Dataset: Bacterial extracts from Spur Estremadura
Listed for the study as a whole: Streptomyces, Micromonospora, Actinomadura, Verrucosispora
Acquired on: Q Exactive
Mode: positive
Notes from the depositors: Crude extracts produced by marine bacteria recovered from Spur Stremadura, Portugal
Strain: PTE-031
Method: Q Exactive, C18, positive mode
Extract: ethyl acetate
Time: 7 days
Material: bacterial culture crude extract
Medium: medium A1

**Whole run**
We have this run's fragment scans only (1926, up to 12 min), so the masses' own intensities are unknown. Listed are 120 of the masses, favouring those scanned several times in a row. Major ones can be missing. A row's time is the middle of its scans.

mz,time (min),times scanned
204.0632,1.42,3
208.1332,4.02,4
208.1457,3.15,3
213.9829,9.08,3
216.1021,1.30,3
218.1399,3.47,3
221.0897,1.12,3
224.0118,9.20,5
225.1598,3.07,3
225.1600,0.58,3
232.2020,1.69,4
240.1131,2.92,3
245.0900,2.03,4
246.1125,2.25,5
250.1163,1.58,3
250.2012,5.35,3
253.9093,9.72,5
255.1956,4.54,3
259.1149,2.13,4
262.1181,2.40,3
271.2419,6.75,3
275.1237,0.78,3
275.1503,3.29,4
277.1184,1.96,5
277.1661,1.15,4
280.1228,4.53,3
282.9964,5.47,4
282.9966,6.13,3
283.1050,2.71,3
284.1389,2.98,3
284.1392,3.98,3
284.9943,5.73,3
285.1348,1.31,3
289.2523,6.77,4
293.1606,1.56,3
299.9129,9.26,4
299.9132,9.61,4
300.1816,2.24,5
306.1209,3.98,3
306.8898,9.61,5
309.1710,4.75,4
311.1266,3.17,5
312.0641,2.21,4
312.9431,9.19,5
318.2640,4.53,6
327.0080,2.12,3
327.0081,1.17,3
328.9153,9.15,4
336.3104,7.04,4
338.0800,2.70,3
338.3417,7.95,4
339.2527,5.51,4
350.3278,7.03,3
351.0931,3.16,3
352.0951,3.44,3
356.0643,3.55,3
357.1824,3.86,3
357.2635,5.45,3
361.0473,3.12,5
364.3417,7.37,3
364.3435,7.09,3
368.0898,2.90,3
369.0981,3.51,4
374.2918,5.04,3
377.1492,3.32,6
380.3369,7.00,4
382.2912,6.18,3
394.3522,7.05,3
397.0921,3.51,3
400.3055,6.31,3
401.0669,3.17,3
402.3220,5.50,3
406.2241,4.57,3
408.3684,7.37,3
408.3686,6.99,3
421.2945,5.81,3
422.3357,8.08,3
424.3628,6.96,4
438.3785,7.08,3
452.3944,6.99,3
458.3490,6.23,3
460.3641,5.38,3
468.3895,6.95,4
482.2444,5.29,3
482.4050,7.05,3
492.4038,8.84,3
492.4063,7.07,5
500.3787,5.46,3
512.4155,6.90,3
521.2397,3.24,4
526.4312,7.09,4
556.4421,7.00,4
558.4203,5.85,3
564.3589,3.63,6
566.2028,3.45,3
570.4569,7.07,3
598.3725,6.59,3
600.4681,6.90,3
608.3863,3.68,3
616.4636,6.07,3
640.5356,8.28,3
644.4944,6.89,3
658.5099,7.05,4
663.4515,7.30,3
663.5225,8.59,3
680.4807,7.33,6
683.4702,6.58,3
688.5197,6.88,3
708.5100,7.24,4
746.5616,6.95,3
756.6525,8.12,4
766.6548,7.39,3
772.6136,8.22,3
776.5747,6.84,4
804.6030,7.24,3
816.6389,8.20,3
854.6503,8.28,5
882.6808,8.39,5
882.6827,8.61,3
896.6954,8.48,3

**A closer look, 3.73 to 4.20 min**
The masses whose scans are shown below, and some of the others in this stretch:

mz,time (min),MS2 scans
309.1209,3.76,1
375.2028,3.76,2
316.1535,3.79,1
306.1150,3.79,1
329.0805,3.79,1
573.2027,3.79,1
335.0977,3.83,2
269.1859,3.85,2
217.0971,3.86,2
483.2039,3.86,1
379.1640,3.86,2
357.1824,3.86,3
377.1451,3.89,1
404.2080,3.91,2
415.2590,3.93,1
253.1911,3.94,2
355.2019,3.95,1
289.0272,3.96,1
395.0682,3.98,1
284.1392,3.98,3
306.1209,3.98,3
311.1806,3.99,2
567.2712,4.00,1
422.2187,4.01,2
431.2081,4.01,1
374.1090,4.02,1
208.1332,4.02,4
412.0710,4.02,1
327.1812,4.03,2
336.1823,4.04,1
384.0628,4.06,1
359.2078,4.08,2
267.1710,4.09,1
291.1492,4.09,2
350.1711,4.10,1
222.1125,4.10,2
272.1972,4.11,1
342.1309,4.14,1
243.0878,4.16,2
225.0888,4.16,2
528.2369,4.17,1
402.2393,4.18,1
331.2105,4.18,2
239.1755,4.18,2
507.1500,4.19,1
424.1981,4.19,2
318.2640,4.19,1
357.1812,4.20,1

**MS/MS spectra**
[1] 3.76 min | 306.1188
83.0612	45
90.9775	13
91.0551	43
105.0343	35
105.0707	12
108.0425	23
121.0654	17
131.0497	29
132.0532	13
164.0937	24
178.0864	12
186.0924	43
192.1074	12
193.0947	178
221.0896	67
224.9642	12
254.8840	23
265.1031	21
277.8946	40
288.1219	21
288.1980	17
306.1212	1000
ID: By mass alone: 105.0707 C8H9+, 91.0551 C7H7+, 83.0612 C4H7N2+. Formula: undetermined. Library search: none.

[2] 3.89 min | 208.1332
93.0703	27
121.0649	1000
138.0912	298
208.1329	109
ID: Ion formula C12H18NO2+; adduct and structure open. Class: Phenols.
Assigned peaks:
- 208.1329 C12H18NO2+ (precursor)
- 138.0912 C8H12NO+ (loss of C4H6O)
- 121.0649 C8H9O+ (loss of C4H9NO)

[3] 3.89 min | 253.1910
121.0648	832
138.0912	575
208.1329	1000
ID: Ion formula C14H25N2O2+; adduct and structure open. Class: Phenols.
Assigned peaks:
- 208.1329 C12H18NO2+ (loss of C2H7N)
- 138.0912 C8H12NO+ (loss of C6H13NO)
- 121.0648 C8H9O+ (loss of C6H16N2O)

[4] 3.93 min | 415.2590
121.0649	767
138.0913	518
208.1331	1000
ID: Ion formula C24H35N2O4+; adduct and structure open. Class: Phenols.
Assigned peaks:
- 208.1331 C12H18NO2+
- 138.0913 C8H12NO+
- 121.0649 C8H9O+

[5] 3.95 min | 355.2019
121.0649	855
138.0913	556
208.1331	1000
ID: Best ion formula, uncertain: C21H27N2O3+.
Assigned peaks:
- 208.1331 C12H18NO2+ (loss of C9H9NO)
- 138.0913 C8H12NO+
- 121.0649 C8H9O+

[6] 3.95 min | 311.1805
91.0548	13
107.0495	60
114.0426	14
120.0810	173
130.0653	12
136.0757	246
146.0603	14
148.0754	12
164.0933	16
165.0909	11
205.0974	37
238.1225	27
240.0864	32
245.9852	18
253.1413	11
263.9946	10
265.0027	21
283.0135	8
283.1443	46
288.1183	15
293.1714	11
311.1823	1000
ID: Formula candidates: C12H27N2O7+, score 0.62. The first would be C12H26N2O7 as [M+H]+. Assuming C12H27N2O7+: fragment formulas: 293.1714 C12H25N2O6+, 165.0909 C10H13O2+, 148.0754 C9H10NO+, 146.0603 C9H8NO+, 136.0757 C8H10NO+, 130.0653 C9H8N+, 120.0810 C8H10N+, 107.0495 C7H7O+, 91.0548 C7H7+. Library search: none.

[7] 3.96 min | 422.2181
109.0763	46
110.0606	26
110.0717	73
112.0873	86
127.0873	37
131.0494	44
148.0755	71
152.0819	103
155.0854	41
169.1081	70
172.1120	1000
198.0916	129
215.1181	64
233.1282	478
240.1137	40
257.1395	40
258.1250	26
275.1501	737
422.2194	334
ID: Best ion formula, uncertain: C23H28N5O3+.
Assigned peaks:
- 422.2194 C23H28N5O3+ (precursor)
- 275.1501 C14H19N4O2+ (loss of C9H9NO)
- 233.1282 C13H17N2O2+ (loss of C10H11N3O)
- 215.1181 C13H15N2O+
- 198.0916 C13H12NO+
- 172.1120 C12H14N+
- 169.1081 C7H13N4O+
- 155.0854 C12H11+
- 152.0819 C7H10N3O+
- 148.0755 C9H10NO+
- 131.0494 C9H7O+
- 112.0873 C5H10N3+
- 110.0717 C5H8N3+
- 109.0763 C6H9N2+

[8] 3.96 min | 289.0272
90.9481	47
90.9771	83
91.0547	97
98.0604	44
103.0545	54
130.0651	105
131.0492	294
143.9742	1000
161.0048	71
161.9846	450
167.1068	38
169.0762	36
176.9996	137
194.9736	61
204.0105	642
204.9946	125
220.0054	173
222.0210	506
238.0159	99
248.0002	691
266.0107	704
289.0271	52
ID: By mass alone: 130.0651 C9H8N+, 103.0545 C8H7+, 91.0547 C7H7+. Formula: undetermined. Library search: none.

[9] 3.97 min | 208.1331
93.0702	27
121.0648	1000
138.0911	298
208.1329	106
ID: Ion formula C12H18NO2+; adduct and structure open. Class: Phenols.
Assigned peaks:
- 208.1329 C12H18NO2+ (precursor)
- 138.0911 C8H12NO+ (loss of C4H6O)
- 121.0648 C8H9O+ (loss of C4H9NO)

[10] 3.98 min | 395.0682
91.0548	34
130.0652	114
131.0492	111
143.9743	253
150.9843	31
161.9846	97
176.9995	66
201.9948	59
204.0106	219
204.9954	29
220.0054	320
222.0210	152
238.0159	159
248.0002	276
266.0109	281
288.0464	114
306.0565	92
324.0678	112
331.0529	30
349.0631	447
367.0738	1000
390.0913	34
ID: Neutral losses: CO to 367.0738, CH2O2 to 349.0631. By mass alone: 130.0652 C9H8N+. Formula candidates: C20H15N2O5S+, score 0.08. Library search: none.

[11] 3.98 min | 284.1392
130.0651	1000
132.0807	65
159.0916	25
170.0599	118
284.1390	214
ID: Level 2: cyclo(L-Trp-L-Pro) | C16H17N3O2 | [M+H]+ | O=C1NC(Cc2c[nH]c3ccccc23)C(=O)N2CCCC12.
Assigned peaks:
- 284.1390 C16H18N3O2+ (precursor)
- 170.0599 C11H8NO+ (loss of C5H10N2O)
- 159.0916 C10H11N2+ tryptophan immonium
- 132.0807 C9H10N+ (piece *Cc1c[nH]c2ccccc12)
- 130.0651 C9H8N+ indolylmethyl (quinolinium)

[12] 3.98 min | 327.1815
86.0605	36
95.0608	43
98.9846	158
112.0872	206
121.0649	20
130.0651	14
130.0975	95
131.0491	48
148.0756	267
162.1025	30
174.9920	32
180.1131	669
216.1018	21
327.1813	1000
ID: By mass alone: 95.0608 C5H7N2+, 86.0605 C4H8NO+. Formula candidates: C18H23N4O2+, score 0.46. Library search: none.

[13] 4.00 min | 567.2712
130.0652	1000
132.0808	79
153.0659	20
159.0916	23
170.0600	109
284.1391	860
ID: Elutes with scan 11, and together they fit one molecule, C16H17N3O2, as [M+H]+ there and [2M+H]+ here. So this ion is probably C32H35N6O4+.
Assigned peaks:
- 284.1391 C16H18N3O2+
- 170.0600 C11H8NO+
- 132.0808 C9H10N+
- 130.0652 C9H8N+

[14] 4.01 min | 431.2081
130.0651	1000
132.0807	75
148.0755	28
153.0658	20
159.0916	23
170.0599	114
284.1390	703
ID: Best ion formula, uncertain: C25H27N4O3+.
Assigned peaks:
- 284.1390 C16H18N3O2+ (loss of C9H9NO)
- 170.0599 C11H8NO+
- 132.0807 C9H10N+
- 130.0651 C9H8N+

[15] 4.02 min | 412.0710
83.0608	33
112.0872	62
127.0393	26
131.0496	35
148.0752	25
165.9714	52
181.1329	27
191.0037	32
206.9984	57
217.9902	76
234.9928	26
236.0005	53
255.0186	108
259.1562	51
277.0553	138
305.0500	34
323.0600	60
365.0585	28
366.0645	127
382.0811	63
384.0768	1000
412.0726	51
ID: Neutral losses: CO to 384.0768, CH2O2 to 366.0645. Formula: undetermined. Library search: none.

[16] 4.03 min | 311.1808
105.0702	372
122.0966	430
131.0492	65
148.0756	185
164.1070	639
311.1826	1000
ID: Best ion formula, uncertain: C12H27N2O7+. Another ion of the same compound would help confirm this.
Assigned peaks:
- 311.1826 C12H27N2O7+ (precursor)
- 164.1070 C10H14NO+
- 148.0756 C9H10NO+
- 131.0492 C9H7O+
- 122.0966 C8H12N+
- 105.0702 C8H9+

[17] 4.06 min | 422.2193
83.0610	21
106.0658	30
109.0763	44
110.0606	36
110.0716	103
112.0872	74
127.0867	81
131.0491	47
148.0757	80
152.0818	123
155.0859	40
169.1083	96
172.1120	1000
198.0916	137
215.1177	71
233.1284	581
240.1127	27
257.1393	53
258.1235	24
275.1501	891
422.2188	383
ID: Best ion formula, uncertain: C23H28N5O3+.
Assigned peaks:
- 422.2188 C23H28N5O3+ (precursor)
- 275.1501 C14H19N4O2+ (loss of C9H9NO)
- 257.1393 C14H17N4O+ (loss of C9H11NO2)
- 233.1284 C13H17N2O2+ (loss of C10H11N3O)
- 215.1177 C13H15N2O+
- 198.0916 C13H12NO+
- 172.1120 C12H14N+
- 169.1083 C7H13N4O+
- 155.0859 C12H11+
- 152.0818 C7H10N3O+
- 148.0757 C9H10NO+
- 131.0491 C9H7O+
- 127.0867 C6H11N2O+
- 112.0872 C5H10N3+
- 110.0716 C5H8N3+
- 109.0763 C6H9N2+

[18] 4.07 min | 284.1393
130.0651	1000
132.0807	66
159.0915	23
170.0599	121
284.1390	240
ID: [M+H]+ of cyclo(L-Trp-L-Pro) (C16H17N3O2); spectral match. O=C1NC(Cc2c[nH]c3ccccc23)C(=O)N2CCCC12.
Assigned peaks:
- 284.1390 C16H18N3O2+ (precursor)
- 170.0599 C11H8NO+ (loss of C5H10N2O)
- 159.0915 C10H11N2+ tryptophan immonium
- 132.0807 C9H10N+ (piece *Cc1c[nH]c2ccccc12)
- 130.0651 C9H8N+ indolylmethyl (quinolinium)

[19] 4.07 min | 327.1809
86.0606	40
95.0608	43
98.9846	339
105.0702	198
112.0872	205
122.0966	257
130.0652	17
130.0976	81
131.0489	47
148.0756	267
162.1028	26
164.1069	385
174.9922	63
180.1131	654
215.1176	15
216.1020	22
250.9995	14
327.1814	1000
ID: By mass alone: 122.0966 C8H12N+, 105.0702 C8H9+, 95.0608 C5H7N2+, 86.0606 C4H8NO+. Formula: undetermined. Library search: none.

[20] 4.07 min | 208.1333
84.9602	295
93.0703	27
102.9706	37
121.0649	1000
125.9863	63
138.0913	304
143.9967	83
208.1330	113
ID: Ion formula C12H18NO2+; adduct and structure open. Class: Phenols.
Assigned peaks:
- 208.1330 C12H18NO2+ (precursor)
- 138.0913 C8H12NO+ (loss of C4H6O)
- 121.0649 C8H9O+ (loss of C4H9NO)

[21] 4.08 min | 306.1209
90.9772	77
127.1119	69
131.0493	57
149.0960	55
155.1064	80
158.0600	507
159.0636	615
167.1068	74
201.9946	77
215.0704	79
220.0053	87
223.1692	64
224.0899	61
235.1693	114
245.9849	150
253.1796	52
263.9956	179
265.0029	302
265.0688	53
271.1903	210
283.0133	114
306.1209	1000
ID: Appears at about the same time as scan 11, and together they fit one molecule, C16H17N3O2, as [M+H]+ there and [M+Na]+ here. So this ion is probably C16H17N3NaO2+.

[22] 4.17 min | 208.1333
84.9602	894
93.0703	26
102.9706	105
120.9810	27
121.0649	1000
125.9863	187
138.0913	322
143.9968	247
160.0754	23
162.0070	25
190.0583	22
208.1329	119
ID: Ion formula C12H18NO2+; adduct and structure open.

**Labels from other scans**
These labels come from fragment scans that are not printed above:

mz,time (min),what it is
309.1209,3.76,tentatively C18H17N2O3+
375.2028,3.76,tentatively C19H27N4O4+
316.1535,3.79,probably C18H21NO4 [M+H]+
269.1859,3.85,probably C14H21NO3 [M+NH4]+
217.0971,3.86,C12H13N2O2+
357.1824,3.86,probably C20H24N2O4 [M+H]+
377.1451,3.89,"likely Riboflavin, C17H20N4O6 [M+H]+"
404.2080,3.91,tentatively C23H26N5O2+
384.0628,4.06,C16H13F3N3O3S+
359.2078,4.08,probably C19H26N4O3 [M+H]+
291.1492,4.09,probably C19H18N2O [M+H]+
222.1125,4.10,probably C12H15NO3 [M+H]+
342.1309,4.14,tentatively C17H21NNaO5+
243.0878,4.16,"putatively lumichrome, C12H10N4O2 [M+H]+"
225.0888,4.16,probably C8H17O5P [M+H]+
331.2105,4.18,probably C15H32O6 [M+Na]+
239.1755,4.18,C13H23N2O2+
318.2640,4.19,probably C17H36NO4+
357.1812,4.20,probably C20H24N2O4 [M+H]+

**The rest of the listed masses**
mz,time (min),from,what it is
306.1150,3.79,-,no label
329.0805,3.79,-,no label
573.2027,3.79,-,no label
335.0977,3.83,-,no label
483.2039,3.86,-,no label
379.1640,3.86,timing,probably [M+Na]+ of the molecule that gives 357.1824 (C20H24N2O4)
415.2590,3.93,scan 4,C24H35N2O4+
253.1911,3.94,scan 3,C14H25N2O2+
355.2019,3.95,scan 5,tentatively C21H27N2O3+
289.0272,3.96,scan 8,no label
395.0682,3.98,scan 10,no label
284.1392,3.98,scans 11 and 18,"putatively cyclo(L-Trp-L-Pro), C16H17N3O2 [M+H]+"
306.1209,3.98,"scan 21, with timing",probably [M+Na]+ of the molecule that gives 284.1392 (putatively cyclo(L-Trp-L-Pro))
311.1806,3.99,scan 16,tentatively C12H27N2O7+
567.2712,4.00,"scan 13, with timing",probably [2M+H]+ of the molecule that gives 284.1392 (putatively cyclo(L-Trp-L-Pro))
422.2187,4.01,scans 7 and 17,tentatively C23H28N5O3+
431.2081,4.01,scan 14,tentatively C25H27N4O3+
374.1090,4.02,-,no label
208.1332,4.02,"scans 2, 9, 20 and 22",C12H18NO2+
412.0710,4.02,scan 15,no label
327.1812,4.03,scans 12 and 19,no label
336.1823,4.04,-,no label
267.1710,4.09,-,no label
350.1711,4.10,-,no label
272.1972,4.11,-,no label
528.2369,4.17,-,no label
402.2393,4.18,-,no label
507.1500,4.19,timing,probably [2M+Na]+ of the molecule that gives 243.0878 (putatively lumichrome)
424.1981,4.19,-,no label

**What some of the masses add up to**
- At 3.86 min, 2 masses probably come from one molecule, C20H24N2O4: 357.1824 [M+H]+ and 379.1640 [M+Na]+.
- At 3.98 min, 3 masses probably come from one molecule, putatively cyclo(L-Trp-L-Pro) (C16H17N3O2): 284.1392 [M+H]+, 306.1209 [M+Na]+ and 567.2712 [2M+H]+.
- At 4.16 min, 2 masses probably come from one molecule, putatively lumichrome (C12H10N4O2): 243.0878 [M+H]+ and 507.1500 [2M+Na]+.